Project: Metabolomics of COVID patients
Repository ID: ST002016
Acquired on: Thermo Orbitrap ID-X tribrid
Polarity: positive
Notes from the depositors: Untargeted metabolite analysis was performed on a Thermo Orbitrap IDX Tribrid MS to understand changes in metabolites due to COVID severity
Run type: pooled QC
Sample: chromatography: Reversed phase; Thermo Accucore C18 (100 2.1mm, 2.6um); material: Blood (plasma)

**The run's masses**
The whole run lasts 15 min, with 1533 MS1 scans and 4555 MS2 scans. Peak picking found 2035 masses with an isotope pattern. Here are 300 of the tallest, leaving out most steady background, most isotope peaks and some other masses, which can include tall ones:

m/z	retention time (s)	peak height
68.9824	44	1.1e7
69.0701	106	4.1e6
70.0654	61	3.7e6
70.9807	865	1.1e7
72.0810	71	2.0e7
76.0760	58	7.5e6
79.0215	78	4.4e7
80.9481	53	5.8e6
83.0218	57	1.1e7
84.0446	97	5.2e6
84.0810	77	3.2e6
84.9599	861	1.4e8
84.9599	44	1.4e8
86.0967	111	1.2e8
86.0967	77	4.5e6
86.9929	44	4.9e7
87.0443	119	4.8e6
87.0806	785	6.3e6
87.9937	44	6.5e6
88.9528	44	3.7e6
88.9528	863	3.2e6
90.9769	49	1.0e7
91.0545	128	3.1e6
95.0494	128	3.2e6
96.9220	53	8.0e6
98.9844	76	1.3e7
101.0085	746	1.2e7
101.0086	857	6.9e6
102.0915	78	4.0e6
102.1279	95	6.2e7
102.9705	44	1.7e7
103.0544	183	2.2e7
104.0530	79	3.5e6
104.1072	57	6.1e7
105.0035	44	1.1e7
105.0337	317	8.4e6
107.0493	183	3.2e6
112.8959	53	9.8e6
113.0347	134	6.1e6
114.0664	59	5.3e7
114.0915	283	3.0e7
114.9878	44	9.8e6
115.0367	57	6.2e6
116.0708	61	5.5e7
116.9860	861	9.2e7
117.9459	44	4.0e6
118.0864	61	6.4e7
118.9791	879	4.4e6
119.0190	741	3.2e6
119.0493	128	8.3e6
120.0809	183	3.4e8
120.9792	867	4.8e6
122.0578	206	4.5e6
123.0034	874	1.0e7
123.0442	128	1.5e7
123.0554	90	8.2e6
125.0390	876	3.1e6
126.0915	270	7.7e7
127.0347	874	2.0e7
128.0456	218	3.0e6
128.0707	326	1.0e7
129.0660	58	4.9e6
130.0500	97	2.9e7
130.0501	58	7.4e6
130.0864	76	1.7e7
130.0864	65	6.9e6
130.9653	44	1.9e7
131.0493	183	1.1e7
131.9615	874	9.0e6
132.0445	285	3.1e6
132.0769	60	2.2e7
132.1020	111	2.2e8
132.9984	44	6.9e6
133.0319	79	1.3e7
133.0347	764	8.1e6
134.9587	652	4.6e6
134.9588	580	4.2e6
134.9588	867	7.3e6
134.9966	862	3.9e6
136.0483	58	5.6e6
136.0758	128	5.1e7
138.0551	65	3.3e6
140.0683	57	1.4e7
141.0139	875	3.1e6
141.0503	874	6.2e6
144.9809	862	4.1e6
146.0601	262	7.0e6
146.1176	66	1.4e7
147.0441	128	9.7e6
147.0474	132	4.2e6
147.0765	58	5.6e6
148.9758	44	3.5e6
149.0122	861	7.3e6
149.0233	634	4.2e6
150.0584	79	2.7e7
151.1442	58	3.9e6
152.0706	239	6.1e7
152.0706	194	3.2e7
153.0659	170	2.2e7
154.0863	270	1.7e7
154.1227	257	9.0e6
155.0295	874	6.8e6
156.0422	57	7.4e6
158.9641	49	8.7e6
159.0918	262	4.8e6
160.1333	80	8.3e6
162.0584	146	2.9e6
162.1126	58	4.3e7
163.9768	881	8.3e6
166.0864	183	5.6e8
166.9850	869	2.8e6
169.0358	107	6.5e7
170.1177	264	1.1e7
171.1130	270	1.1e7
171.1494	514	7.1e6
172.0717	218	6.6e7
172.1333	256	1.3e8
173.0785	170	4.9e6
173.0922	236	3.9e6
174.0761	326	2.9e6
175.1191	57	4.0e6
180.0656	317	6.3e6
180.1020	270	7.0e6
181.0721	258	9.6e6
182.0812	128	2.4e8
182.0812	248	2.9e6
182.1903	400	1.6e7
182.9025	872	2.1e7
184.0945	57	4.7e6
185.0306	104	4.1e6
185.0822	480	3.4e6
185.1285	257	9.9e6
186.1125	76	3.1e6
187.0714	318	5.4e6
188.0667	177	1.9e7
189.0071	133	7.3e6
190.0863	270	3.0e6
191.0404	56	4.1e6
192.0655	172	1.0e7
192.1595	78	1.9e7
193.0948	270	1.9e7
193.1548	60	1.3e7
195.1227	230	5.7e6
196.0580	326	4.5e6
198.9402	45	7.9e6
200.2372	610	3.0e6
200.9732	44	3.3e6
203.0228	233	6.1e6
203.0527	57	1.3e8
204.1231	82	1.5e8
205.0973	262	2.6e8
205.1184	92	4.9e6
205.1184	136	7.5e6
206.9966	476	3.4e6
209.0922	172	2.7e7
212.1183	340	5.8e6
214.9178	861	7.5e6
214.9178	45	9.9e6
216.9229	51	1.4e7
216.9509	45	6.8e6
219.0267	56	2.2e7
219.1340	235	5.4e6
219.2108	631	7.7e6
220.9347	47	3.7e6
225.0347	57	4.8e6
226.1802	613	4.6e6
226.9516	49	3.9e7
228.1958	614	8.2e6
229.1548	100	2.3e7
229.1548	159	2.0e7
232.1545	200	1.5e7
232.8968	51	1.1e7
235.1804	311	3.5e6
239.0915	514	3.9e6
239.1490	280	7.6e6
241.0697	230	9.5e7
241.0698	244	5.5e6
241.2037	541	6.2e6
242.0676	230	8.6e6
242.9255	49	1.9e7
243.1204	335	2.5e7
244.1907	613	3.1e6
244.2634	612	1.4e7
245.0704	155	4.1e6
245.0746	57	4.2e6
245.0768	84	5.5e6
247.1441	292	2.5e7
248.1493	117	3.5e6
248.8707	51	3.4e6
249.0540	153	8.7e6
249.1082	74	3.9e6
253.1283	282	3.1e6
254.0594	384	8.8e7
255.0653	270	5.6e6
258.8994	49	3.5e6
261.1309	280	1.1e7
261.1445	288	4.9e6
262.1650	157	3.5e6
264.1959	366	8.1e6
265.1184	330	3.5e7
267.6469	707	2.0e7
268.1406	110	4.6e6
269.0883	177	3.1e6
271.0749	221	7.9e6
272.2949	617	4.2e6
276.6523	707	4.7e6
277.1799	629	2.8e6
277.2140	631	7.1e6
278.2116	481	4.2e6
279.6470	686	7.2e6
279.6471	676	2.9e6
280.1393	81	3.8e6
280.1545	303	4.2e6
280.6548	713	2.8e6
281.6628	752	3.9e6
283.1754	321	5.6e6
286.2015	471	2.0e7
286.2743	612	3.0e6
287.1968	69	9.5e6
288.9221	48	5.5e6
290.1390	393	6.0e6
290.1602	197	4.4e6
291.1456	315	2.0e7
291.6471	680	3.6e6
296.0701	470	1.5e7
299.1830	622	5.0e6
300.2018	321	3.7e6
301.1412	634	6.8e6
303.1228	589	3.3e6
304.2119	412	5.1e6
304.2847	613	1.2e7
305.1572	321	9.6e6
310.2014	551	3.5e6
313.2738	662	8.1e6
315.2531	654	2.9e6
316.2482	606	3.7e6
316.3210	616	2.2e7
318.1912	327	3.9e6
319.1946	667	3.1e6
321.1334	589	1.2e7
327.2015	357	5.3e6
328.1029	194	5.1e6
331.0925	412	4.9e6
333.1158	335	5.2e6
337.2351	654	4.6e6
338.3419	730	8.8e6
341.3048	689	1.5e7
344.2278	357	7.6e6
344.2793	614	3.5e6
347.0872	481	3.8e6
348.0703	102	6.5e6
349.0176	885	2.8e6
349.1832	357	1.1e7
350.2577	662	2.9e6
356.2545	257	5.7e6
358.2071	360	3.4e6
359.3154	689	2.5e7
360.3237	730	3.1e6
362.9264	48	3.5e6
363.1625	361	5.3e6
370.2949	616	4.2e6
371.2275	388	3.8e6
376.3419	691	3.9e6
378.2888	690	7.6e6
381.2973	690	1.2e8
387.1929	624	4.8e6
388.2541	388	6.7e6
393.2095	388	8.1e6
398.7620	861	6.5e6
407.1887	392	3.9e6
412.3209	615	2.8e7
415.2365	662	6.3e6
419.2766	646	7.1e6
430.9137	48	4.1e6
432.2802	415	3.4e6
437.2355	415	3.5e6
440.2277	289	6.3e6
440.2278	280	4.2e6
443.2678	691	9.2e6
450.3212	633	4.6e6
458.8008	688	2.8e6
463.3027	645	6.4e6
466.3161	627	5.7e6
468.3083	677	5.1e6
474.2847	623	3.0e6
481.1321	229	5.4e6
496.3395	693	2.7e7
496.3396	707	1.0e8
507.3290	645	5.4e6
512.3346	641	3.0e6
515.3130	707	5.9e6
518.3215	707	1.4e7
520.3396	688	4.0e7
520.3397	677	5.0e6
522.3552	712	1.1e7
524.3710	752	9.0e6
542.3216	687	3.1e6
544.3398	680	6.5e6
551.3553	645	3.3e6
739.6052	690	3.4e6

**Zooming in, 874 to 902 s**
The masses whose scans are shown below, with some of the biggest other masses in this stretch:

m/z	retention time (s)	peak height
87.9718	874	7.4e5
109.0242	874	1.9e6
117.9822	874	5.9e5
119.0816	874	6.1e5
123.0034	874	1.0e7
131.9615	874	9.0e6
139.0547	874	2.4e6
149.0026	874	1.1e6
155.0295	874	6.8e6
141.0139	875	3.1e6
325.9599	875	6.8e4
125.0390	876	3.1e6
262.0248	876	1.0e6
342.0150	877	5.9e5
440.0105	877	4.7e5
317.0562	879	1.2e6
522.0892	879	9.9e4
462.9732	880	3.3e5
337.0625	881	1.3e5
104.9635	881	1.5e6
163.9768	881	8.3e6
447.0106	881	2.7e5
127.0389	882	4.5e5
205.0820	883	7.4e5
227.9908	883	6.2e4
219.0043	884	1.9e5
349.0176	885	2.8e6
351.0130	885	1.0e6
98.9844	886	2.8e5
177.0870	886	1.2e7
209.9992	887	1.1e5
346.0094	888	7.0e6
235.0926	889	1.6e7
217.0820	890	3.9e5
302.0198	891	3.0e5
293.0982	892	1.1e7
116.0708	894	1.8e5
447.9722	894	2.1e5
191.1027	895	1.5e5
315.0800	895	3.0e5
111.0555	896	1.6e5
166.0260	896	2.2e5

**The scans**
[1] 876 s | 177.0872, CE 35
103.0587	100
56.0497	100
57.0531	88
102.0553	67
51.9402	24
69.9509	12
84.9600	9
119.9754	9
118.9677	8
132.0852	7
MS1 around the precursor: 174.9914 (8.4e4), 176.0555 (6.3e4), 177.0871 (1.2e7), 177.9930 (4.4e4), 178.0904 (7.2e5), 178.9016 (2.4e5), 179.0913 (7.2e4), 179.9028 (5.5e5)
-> Ion formula C6H13N2O4+; adduct and structure open. Much of the strong signal is not assigned to this ion.

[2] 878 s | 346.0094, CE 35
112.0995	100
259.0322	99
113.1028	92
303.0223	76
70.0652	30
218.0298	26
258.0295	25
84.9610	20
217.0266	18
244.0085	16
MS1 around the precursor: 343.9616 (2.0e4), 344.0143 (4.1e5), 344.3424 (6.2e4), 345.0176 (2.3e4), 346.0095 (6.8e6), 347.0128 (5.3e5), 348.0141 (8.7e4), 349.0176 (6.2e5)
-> Likely iron adduct ion: FeC10H14N2O8+. A better scan would help confirm this.

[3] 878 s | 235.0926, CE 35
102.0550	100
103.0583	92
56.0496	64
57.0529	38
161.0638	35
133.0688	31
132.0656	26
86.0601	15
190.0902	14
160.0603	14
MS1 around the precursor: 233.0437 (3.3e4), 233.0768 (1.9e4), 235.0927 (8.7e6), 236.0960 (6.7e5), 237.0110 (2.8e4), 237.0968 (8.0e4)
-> Tentatively Ethylenediaminetriacetic acid, O=C(O)CNCCN(CC(=O)O)CC(=O)O (C8H14N2O6, [M+H]+). Class: Carboxylic acids and derivatives.
Chance of each structure for C8H14N2O6 [M+H]+: Ethylenediaminetriacetic acid, O=C(O)CNCCN(CC(=O)O)CC(=O)O: 70%; something else: 30%
Peak formulas, by exact mass: 56.0496 = C3H6N+; 86.0601 = C4H8NO+; 102.0550 = C4H8NO2+; 132.0656 = C5H10NO3+; 160.0603 = C6H10NO4+

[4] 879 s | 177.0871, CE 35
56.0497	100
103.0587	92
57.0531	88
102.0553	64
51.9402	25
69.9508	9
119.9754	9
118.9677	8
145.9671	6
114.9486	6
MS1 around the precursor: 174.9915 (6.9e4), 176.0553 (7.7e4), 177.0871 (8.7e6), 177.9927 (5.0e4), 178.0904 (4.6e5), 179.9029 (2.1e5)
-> Likely Ethylenediaminediacetic acid, O=C(O)CNCCNCC(=O)O (C6H12N2O4, [M+H]+). Much of the strong signal is not assigned to this ion.

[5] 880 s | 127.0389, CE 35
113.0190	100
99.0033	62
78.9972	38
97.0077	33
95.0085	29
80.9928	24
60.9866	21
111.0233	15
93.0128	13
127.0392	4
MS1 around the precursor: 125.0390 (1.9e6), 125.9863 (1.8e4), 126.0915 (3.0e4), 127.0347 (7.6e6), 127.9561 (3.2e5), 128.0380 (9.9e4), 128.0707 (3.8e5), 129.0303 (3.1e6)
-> Ion formula C6H7O3+; adduct and structure open. This ion alone may not settle the call. Much of the strong signal is not assigned to this ion. The spectrum may be mixed.

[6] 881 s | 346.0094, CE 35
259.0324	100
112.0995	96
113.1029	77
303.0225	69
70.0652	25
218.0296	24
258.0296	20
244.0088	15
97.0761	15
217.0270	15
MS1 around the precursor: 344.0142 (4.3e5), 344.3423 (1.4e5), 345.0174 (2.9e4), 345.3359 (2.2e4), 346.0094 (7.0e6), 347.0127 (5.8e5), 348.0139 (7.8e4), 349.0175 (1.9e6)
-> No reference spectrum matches. No confident formula. Fragments with one fitting formula: 97.0761 C5H9N2+, 70.0652 C4H8N+. Commonly read as 70.0652 (proline immonium), though other structures fit.

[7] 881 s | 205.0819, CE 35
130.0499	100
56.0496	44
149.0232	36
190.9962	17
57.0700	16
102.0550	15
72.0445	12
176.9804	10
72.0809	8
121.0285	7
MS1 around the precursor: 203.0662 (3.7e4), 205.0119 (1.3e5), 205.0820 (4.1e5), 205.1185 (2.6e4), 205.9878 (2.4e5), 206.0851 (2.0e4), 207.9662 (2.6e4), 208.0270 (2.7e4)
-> Likely formula C7H12N2O5 ([M+H]+, ion C7H13N2O5+). Class: Carboxylic acids and derivatives.
Chance of each structure for C7H12N2O5 [M+H]+: O=CN(CCNCC(=O)O)CC(=O)O (in silico): 18%; glycyl-glutamate, NCC(=O)NC(CCC(=O)O)C(=O)O: 4%; something else: 78%
Peak formulas, by exact mass: 56.0496 = C3H6N+; 57.0700 = C4H9+; 72.0445 = C3H6NO+; 72.0809 = C4H10N+; 102.0550 = C4H8NO2+; 130.0499 = C5H8NO3+

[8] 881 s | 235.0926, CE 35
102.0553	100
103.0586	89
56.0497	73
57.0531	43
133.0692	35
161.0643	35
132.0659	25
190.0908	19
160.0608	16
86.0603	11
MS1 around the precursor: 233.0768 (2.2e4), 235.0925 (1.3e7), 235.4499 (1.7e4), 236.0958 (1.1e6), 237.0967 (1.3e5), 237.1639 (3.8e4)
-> Tentatively Ethylenediaminetriacetic acid, O=C(O)CNCCN(CC(=O)O)CC(=O)O (C8H14N2O6, [M+H]+).

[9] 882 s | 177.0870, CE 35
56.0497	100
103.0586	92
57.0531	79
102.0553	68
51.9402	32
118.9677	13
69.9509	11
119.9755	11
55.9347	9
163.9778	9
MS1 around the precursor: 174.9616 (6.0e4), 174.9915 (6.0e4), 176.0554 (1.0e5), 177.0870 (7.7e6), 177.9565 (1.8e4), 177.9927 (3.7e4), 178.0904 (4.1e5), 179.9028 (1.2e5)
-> Likely Ethylenediaminediacetic acid, O=C(O)CNCCNCC(=O)O (C6H12N2O4, [M+H]+). Much of the strong signal is not assigned to this ion.

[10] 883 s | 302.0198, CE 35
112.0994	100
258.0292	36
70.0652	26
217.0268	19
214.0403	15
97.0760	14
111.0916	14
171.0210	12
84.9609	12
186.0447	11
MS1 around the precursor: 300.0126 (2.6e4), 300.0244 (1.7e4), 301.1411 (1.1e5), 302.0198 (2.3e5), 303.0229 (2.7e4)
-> Likely iron adduct ion: FeC9H14N2O6+.

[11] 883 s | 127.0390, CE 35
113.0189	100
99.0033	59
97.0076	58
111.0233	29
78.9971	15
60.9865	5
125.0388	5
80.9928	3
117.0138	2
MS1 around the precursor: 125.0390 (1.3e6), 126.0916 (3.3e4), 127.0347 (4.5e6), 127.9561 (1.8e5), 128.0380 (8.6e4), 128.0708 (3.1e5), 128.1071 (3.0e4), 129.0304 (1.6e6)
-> Ion formula probably C6H7O3+. Much of the strong signal is not assigned to this ion. The spectrum may be mixed.

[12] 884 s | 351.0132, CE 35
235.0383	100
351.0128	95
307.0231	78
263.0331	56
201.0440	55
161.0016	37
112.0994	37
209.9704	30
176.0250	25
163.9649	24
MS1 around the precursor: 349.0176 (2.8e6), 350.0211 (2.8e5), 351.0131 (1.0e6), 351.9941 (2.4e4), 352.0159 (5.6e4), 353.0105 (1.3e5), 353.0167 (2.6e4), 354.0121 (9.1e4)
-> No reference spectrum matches. Tentative formulas, best first: C10H11N2O10S+, score 0.38. Precursor loses CO2 to 307.0231.

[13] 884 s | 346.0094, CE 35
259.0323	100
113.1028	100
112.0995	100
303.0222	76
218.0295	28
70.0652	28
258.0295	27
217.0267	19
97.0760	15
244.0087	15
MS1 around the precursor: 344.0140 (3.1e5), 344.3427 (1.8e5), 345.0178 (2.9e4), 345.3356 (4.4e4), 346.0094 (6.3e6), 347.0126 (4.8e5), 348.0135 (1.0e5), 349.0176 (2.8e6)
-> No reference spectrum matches. No confident formula. Fragments with one fitting formula: 97.0760 C5H9N2+, 70.0652 C4H8N+. Commonly read as 70.0652 (proline immonium), though other structures fit.

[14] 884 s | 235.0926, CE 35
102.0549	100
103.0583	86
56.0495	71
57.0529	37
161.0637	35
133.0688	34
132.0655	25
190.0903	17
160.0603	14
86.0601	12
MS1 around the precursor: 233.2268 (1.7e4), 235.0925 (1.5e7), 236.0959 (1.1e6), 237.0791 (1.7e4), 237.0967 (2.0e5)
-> Tentatively Ethylenediaminetriacetic acid, O=C(O)CNCCN(CC(=O)O)CC(=O)O (C8H14N2O6, [M+H]+). Class: Carboxylic acids and derivatives.
Chance of each structure for C8H14N2O6 [M+H]+: Ethylenediaminetriacetic acid, O=C(O)CNCCN(CC(=O)O)CC(=O)O: 70%; something else: 30%
Peak formulas, by exact mass: 56.0495 = C3H6N+; 86.0601 = C4H8NO+; 102.0549 = C4H8NO2+; 132.0655 = C5H10NO3+; 160.0603 = C6H10NO4+

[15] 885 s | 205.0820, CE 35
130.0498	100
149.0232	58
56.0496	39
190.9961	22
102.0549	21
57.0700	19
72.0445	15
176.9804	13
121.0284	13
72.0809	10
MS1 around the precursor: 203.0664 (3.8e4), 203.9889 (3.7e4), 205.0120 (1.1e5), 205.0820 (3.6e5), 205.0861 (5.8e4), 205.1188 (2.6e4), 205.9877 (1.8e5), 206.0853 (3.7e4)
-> Likely formula C7H12N2O5 ([M+H]+, ion C7H13N2O5+). Class: Carboxylic acids and derivatives.
Chance of each structure for C7H12N2O5 [M+H]+: O=CN(CCNCC(=O)O)CC(=O)O (in silico): 18%; glycyl-glutamate, NCC(=O)NC(CCC(=O)O)C(=O)O: 4%; something else: 78%
Peak formulas, by exact mass: 56.0496 = C3H6N+; 57.0700 = C4H9+; 72.0445 = C3H6NO+; 72.0809 = C4H10N+; 102.0549 = C4H8NO2+; 130.0498 = C5H8NO3+

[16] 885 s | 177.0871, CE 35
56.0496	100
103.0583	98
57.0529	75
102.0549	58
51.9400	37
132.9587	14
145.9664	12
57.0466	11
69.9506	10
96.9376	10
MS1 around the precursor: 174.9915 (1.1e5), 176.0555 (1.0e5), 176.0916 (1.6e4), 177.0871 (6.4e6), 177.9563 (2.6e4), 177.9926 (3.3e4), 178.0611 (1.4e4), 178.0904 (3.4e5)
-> Likely Ethylenediaminediacetic acid, O=C(O)CNCCNCC(=O)O (C6H12N2O4, [M+H]+). Much of the strong signal is not assigned to this ion.

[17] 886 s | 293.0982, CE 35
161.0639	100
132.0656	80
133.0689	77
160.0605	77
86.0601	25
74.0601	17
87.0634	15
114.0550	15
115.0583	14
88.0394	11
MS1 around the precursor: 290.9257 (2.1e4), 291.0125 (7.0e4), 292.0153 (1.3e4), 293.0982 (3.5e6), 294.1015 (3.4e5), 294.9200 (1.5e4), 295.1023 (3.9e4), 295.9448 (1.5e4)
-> Likely EDTA, O=C(O)CN(CCN(CC(=O)O)CC(=O)O)CC(=O)O (C10H16N2O8, [M+H]+). Class: Carboxylic acids and derivatives.
Chance of each structure for C10H16N2O8 [M+H]+: EDTA, O=C(O)CN(CCN(CC(=O)O)CC(=O)O)CC(=O)O: 90%; something else: 10%
Peak formulas, by exact mass: 74.0601 = C3H8NO+; 86.0601 = C4H8NO+; 88.0394 = C3H6NO2+; 114.0550 = C5H8NO2+; 132.0656 = C5H10NO3+; 160.0605 = C6H10NO4+

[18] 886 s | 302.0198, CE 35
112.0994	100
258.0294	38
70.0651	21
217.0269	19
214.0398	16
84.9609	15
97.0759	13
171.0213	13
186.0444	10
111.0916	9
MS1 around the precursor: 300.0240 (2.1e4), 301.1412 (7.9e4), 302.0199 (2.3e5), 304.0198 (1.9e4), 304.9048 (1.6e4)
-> Likely iron adduct ion: FeC9H14N2O6+.

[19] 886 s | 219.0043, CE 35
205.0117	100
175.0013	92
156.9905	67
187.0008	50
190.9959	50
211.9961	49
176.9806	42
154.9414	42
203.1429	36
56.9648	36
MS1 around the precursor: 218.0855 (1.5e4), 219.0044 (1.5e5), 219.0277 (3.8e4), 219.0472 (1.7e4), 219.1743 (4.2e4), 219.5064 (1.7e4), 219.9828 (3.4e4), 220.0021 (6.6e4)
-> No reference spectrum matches. No confident formula.

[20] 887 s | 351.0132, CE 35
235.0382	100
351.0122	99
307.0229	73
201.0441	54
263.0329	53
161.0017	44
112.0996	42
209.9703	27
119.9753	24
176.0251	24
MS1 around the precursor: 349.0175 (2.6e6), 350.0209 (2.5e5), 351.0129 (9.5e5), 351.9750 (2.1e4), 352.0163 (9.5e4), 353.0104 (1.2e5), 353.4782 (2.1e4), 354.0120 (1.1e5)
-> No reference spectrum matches. No confident formula. Precursor loses CO2 to 307.0229.

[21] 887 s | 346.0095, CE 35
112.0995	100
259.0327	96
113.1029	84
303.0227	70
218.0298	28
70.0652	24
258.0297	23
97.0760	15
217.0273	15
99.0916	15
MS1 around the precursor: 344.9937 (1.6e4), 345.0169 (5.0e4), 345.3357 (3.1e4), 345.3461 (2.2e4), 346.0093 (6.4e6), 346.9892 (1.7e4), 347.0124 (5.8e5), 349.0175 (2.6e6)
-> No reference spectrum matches. No confident formula. Fragments with one fitting formula: 99.0916 C5H11N2+, 97.0760 C5H9N2+, 70.0652 C4H8N+. Commonly read as 70.0652 (proline immonium), though other structures fit.

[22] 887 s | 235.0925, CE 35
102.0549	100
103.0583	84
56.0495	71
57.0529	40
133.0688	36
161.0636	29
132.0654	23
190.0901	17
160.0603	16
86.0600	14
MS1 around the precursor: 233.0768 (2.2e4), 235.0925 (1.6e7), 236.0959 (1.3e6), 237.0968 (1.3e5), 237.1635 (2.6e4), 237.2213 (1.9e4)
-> Tentatively Ethylenediaminetriacetic acid, O=C(O)CNCCN(CC(=O)O)CC(=O)O (C8H14N2O6, [M+H]+). Class: Carboxylic acids and derivatives.
Chance of each structure for C8H14N2O6 [M+H]+: Ethylenediaminetriacetic acid, O=C(O)CNCCN(CC(=O)O)CC(=O)O: 70%; something else: 30%
Peak formulas, by exact mass: 56.0495 = C3H6N+; 86.0600 = C4H8NO+; 102.0549 = C4H8NO2+; 132.0654 = C5H10NO3+; 160.0603 = C6H10NO4+

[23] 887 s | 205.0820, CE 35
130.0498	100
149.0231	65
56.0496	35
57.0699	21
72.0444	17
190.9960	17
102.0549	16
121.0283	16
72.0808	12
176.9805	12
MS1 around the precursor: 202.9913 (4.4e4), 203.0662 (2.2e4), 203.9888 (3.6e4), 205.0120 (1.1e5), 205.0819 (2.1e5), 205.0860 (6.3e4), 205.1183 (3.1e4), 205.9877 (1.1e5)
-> Likely formula C7H12N2O5 ([M+H]+, ion C7H13N2O5+). Class: Carboxylic acids and derivatives.
Chance of each structure for C7H12N2O5 [M+H]+: O=CN(CCNCC(=O)O)CC(=O)O (in silico): 18%; glycyl-glutamate, NCC(=O)NC(CCC(=O)O)C(=O)O: 4%; something else: 78%
Peak formulas, by exact mass: 56.0496 = C3H6N+; 57.0699 = C4H9+; 72.0444 = C3H6NO+; 72.0808 = C4H10N+; 102.0549 = C4H8NO2+; 130.0498 = C5H8NO3+

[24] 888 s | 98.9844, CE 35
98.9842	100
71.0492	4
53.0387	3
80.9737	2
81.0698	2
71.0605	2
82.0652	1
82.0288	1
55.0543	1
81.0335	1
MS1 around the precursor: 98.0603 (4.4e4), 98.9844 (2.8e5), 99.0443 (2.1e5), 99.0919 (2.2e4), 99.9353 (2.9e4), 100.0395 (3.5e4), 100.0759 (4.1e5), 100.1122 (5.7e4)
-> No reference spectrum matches. No confident formula. Precursor loses H2O to 80.9737. The spectrum may be mixed.

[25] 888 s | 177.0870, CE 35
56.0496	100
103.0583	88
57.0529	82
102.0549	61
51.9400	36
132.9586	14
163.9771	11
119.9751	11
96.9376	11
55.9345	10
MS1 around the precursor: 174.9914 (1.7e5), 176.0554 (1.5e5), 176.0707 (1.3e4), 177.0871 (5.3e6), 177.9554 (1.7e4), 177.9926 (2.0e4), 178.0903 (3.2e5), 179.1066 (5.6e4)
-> Likely Ethylenediaminediacetic acid, O=C(O)CNCCNCC(=O)O (C6H12N2O4, [M+H]+). Much of the strong signal is not assigned to this ion.

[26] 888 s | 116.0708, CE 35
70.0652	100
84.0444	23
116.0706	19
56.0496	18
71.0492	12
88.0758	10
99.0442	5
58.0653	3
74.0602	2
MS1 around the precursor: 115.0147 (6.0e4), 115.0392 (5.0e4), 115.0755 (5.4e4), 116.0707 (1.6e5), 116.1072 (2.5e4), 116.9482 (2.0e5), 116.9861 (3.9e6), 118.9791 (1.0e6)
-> Likely Proline, O=C(O)C1CCCN1 (C5H9NO2, [M+H]+). Class: Carboxylic acids and derivatives.
Chance of each structure for C5H9NO2 [M+H]+: Proline, O=C(O)C1CCCN1: 71%; something else: 29%
Peak formulas, by exact mass: 56.0496 = C3H6N+; 70.0652 = C4H8N+ pyrrolinium (proline/pyrrolidine immonium); 71.0492 = C4H7O+; 84.0444 = C4H6NO+; 88.0758 = C4H10NO+; 99.0442 = C5H7O2+; 116.0706 = precursor

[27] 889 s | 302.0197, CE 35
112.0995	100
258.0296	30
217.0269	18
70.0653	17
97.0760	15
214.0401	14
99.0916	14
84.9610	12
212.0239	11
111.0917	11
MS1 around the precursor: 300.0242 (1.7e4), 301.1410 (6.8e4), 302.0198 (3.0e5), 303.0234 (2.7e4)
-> Likely iron adduct ion: FeC9H14N2O6+.

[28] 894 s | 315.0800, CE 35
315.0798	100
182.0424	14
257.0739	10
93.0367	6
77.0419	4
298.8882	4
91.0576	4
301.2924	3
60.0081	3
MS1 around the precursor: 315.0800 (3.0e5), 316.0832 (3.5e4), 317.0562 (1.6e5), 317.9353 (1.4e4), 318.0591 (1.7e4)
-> Tentatively EDTA, O=C(O)CN(CCN(CC(=O)O)CC(=O)O)CC(=O)O (C10H16N2O8, [M+Na]+). Class: Carboxylic acids and derivatives.
Chance of each structure for C10H16N2O8 [M+Na]+: EDTA, O=C(O)CN(CCN(CC(=O)O)CC(=O)O)CC(=O)O: 62%; something else: 38%
Peak formulas, by exact mass: 60.0081 = CH2NO2+; 182.0424 = C6H9NNaO4+; 257.0739 = C8H14N2NaO6+; 315.0798 = precursor

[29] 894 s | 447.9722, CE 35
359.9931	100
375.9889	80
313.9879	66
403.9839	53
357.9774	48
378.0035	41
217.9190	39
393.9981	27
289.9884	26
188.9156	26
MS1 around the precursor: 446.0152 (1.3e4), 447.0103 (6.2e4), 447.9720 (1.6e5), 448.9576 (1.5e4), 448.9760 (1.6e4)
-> Likely inorganic or metal-containing ion.

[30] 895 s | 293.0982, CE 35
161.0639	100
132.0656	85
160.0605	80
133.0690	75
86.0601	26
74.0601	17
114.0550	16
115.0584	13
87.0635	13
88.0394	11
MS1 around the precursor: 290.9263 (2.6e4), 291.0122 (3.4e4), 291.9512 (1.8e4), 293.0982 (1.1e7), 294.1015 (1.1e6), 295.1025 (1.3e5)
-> Likely EDTA, O=C(O)CN(CCN(CC(=O)O)CC(=O)O)CC(=O)O (C10H16N2O8, [M+H]+). Class: Carboxylic acids and derivatives.
Chance of each structure for C10H16N2O8 [M+H]+: EDTA, O=C(O)CN(CCN(CC(=O)O)CC(=O)O)CC(=O)O: 90%; something else: 10%
Peak formulas, by exact mass: 74.0601 = C3H8NO+; 86.0601 = C4H8NO+; 88.0394 = C3H6NO2+; 114.0550 = C5H8NO2+; 132.0656 = C5H10NO3+; 160.0605 = C6H10NO4+

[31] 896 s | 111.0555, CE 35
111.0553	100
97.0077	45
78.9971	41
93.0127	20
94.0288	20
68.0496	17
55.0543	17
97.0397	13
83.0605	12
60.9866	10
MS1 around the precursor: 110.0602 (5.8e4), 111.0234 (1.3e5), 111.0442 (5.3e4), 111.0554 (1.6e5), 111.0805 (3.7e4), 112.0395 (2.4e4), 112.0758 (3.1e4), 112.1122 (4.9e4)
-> Likely formula C5H6N2O ([M+H]+, ion C5H7N2O+). The spectrum may be mixed.

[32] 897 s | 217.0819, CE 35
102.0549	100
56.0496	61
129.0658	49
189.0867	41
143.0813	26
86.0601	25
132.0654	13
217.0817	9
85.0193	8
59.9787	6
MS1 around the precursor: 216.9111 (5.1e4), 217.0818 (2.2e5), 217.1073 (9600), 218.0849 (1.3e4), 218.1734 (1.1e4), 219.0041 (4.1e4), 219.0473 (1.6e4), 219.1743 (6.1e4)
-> Ion formula C8H13N2O5+; adduct and structure open. Class: Carboxylic acids and derivatives.
Peak formulas, by exact mass: 56.0496 = C3H6N+; 86.0601 = C4H8NO+; 102.0549 = C4H8NO2+; 129.0658 = C5H9N2O2+; 132.0654 = C5H10NO3+; 143.0813 = C6H11N2O2+; 189.0867 = C7H13N2O4+; 217.0817 = precursor

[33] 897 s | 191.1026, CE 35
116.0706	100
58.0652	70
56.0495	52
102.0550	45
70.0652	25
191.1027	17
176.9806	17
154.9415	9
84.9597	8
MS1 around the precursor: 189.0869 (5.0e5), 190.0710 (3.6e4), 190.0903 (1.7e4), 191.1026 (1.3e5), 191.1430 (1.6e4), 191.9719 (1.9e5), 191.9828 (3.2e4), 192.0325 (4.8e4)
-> Likely formula C7H14N2O4 ([M+H]+, ion C7H15N2O4+). Class: Carboxylic acids and derivatives.
Peak formulas, by exact mass: 56.0495 = C3H6N+; 58.0652 = C3H8N+; 70.0652 = C4H8N+; 102.0550 = C4H8NO2+; 116.0706 = C5H10NO2+; 191.1027 = precursor

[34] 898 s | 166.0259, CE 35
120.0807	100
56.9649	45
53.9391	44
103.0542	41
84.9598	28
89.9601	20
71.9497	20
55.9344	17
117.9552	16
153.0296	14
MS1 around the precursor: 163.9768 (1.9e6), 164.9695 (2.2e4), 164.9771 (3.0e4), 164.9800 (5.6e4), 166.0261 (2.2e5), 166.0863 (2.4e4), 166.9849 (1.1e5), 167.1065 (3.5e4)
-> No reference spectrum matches. No confident formula.

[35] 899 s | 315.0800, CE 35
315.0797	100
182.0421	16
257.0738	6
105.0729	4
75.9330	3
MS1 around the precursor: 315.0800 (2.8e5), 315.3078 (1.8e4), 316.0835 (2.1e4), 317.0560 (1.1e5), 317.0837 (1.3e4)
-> [M+Na]+ of C10H16N2O8: EDTA, O=C(O)CN(CCN(CC(=O)O)CC(=O)O)CC(=O)O. Class: Carboxylic acids and derivatives.
Chance of each structure for C10H16N2O8 [M+Na]+: EDTA, O=C(O)CN(CCN(CC(=O)O)CC(=O)O)CC(=O)O: 95%; something else: 5%
Peak formulas, by exact mass: 182.0421 = C6H9NNaO4+; 257.0738 = C8H14N2NaO6+; 315.0797 = precursor

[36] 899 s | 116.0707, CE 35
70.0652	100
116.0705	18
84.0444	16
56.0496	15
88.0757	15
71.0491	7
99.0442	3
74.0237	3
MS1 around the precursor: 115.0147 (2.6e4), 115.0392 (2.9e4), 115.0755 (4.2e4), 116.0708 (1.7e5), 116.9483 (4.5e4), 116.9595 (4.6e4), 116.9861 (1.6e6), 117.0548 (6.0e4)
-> Ion formula C5H10NO2+; adduct and structure open. Class: Carboxylic acids and derivatives.
Peak formulas, by exact mass: 56.0496 = C3H6N+; 70.0652 = C4H8N+; 71.0491 = C4H7O+; 84.0444 = C4H6NO+; 88.0757 = C4H10NO+; 116.0705 = precursor

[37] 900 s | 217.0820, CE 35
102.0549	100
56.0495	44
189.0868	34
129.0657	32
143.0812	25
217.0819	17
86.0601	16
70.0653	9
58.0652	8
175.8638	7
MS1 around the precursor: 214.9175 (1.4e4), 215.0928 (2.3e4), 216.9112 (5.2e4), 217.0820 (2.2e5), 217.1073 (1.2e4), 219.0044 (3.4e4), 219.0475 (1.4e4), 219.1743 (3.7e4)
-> Ion formula C8H13N2O5+; adduct and structure open. Class: Carboxylic acids and derivatives.
Peak formulas, by exact mass: 56.0495 = C3H6N+; 58.0652 = C3H8N+; 70.0653 = C4H8N+; 86.0601 = C4H8NO+; 102.0549 = C4H8NO2+; 129.0657 = C5H9N2O2+; 143.0812 = C6H11N2O2+; 189.0868 = C7H13N2O4+; 217.0819 = precursor

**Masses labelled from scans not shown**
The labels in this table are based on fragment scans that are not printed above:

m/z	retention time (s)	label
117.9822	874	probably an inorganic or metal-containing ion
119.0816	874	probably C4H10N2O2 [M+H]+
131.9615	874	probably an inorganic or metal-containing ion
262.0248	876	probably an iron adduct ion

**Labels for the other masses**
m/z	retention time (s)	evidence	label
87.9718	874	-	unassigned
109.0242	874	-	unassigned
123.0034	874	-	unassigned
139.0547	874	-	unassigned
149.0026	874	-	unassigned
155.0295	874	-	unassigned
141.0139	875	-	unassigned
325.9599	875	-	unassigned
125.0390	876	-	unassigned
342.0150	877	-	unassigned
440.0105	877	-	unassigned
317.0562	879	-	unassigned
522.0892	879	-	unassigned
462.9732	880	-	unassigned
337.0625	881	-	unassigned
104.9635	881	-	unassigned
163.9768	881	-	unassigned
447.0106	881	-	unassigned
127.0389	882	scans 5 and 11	probably C6H7O3+ (the spectrum may be mixed)
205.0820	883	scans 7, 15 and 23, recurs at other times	probably C7H12N2O5 [M+H]+ (perhaps background, or a peak's tail)
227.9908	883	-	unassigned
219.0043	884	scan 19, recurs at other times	unassigned (perhaps background, or a peak's tail)
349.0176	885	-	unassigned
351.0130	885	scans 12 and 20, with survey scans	probably an isotope peak of 349.0176
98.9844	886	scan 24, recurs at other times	unassigned (perhaps background, or a peak's tail)
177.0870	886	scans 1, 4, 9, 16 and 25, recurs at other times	likely Ethylenediaminediacetic acid, C6H12N2O4 [M+H]+ (the spectrum may be mixed) (perhaps background, or a peak's tail)
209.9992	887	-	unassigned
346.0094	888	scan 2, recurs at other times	probably an iron adduct ion (perhaps background, or a peak's tail)
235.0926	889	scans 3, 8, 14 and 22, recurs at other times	tentatively Ethylenediaminetriacetic acid, C8H14N2O6 [M+H]+ (perhaps background, or a peak's tail)
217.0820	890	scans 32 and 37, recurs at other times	C8H13N2O5+ (perhaps background, or a peak's tail)
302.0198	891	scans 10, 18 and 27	probably an iron adduct ion
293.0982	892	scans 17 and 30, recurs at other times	likely EDTA, C10H16N2O8 [M+H]+, usually a lab contaminant (perhaps background, or a peak's tail)
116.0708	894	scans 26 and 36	likely Proline, C5H9NO2 [M+H]+
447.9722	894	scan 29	probably an inorganic or metal-containing ion
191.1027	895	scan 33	probably C7H14N2O4 [M+H]+
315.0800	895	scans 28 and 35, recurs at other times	EDTA, C10H16N2O8 [M+Na]+, usually a lab contaminant (perhaps background, or a peak's tail)
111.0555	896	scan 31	probably C5H6N2O [M+H]+ (the spectrum may be mixed)
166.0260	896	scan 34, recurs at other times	unassigned (perhaps background, or a peak's tail)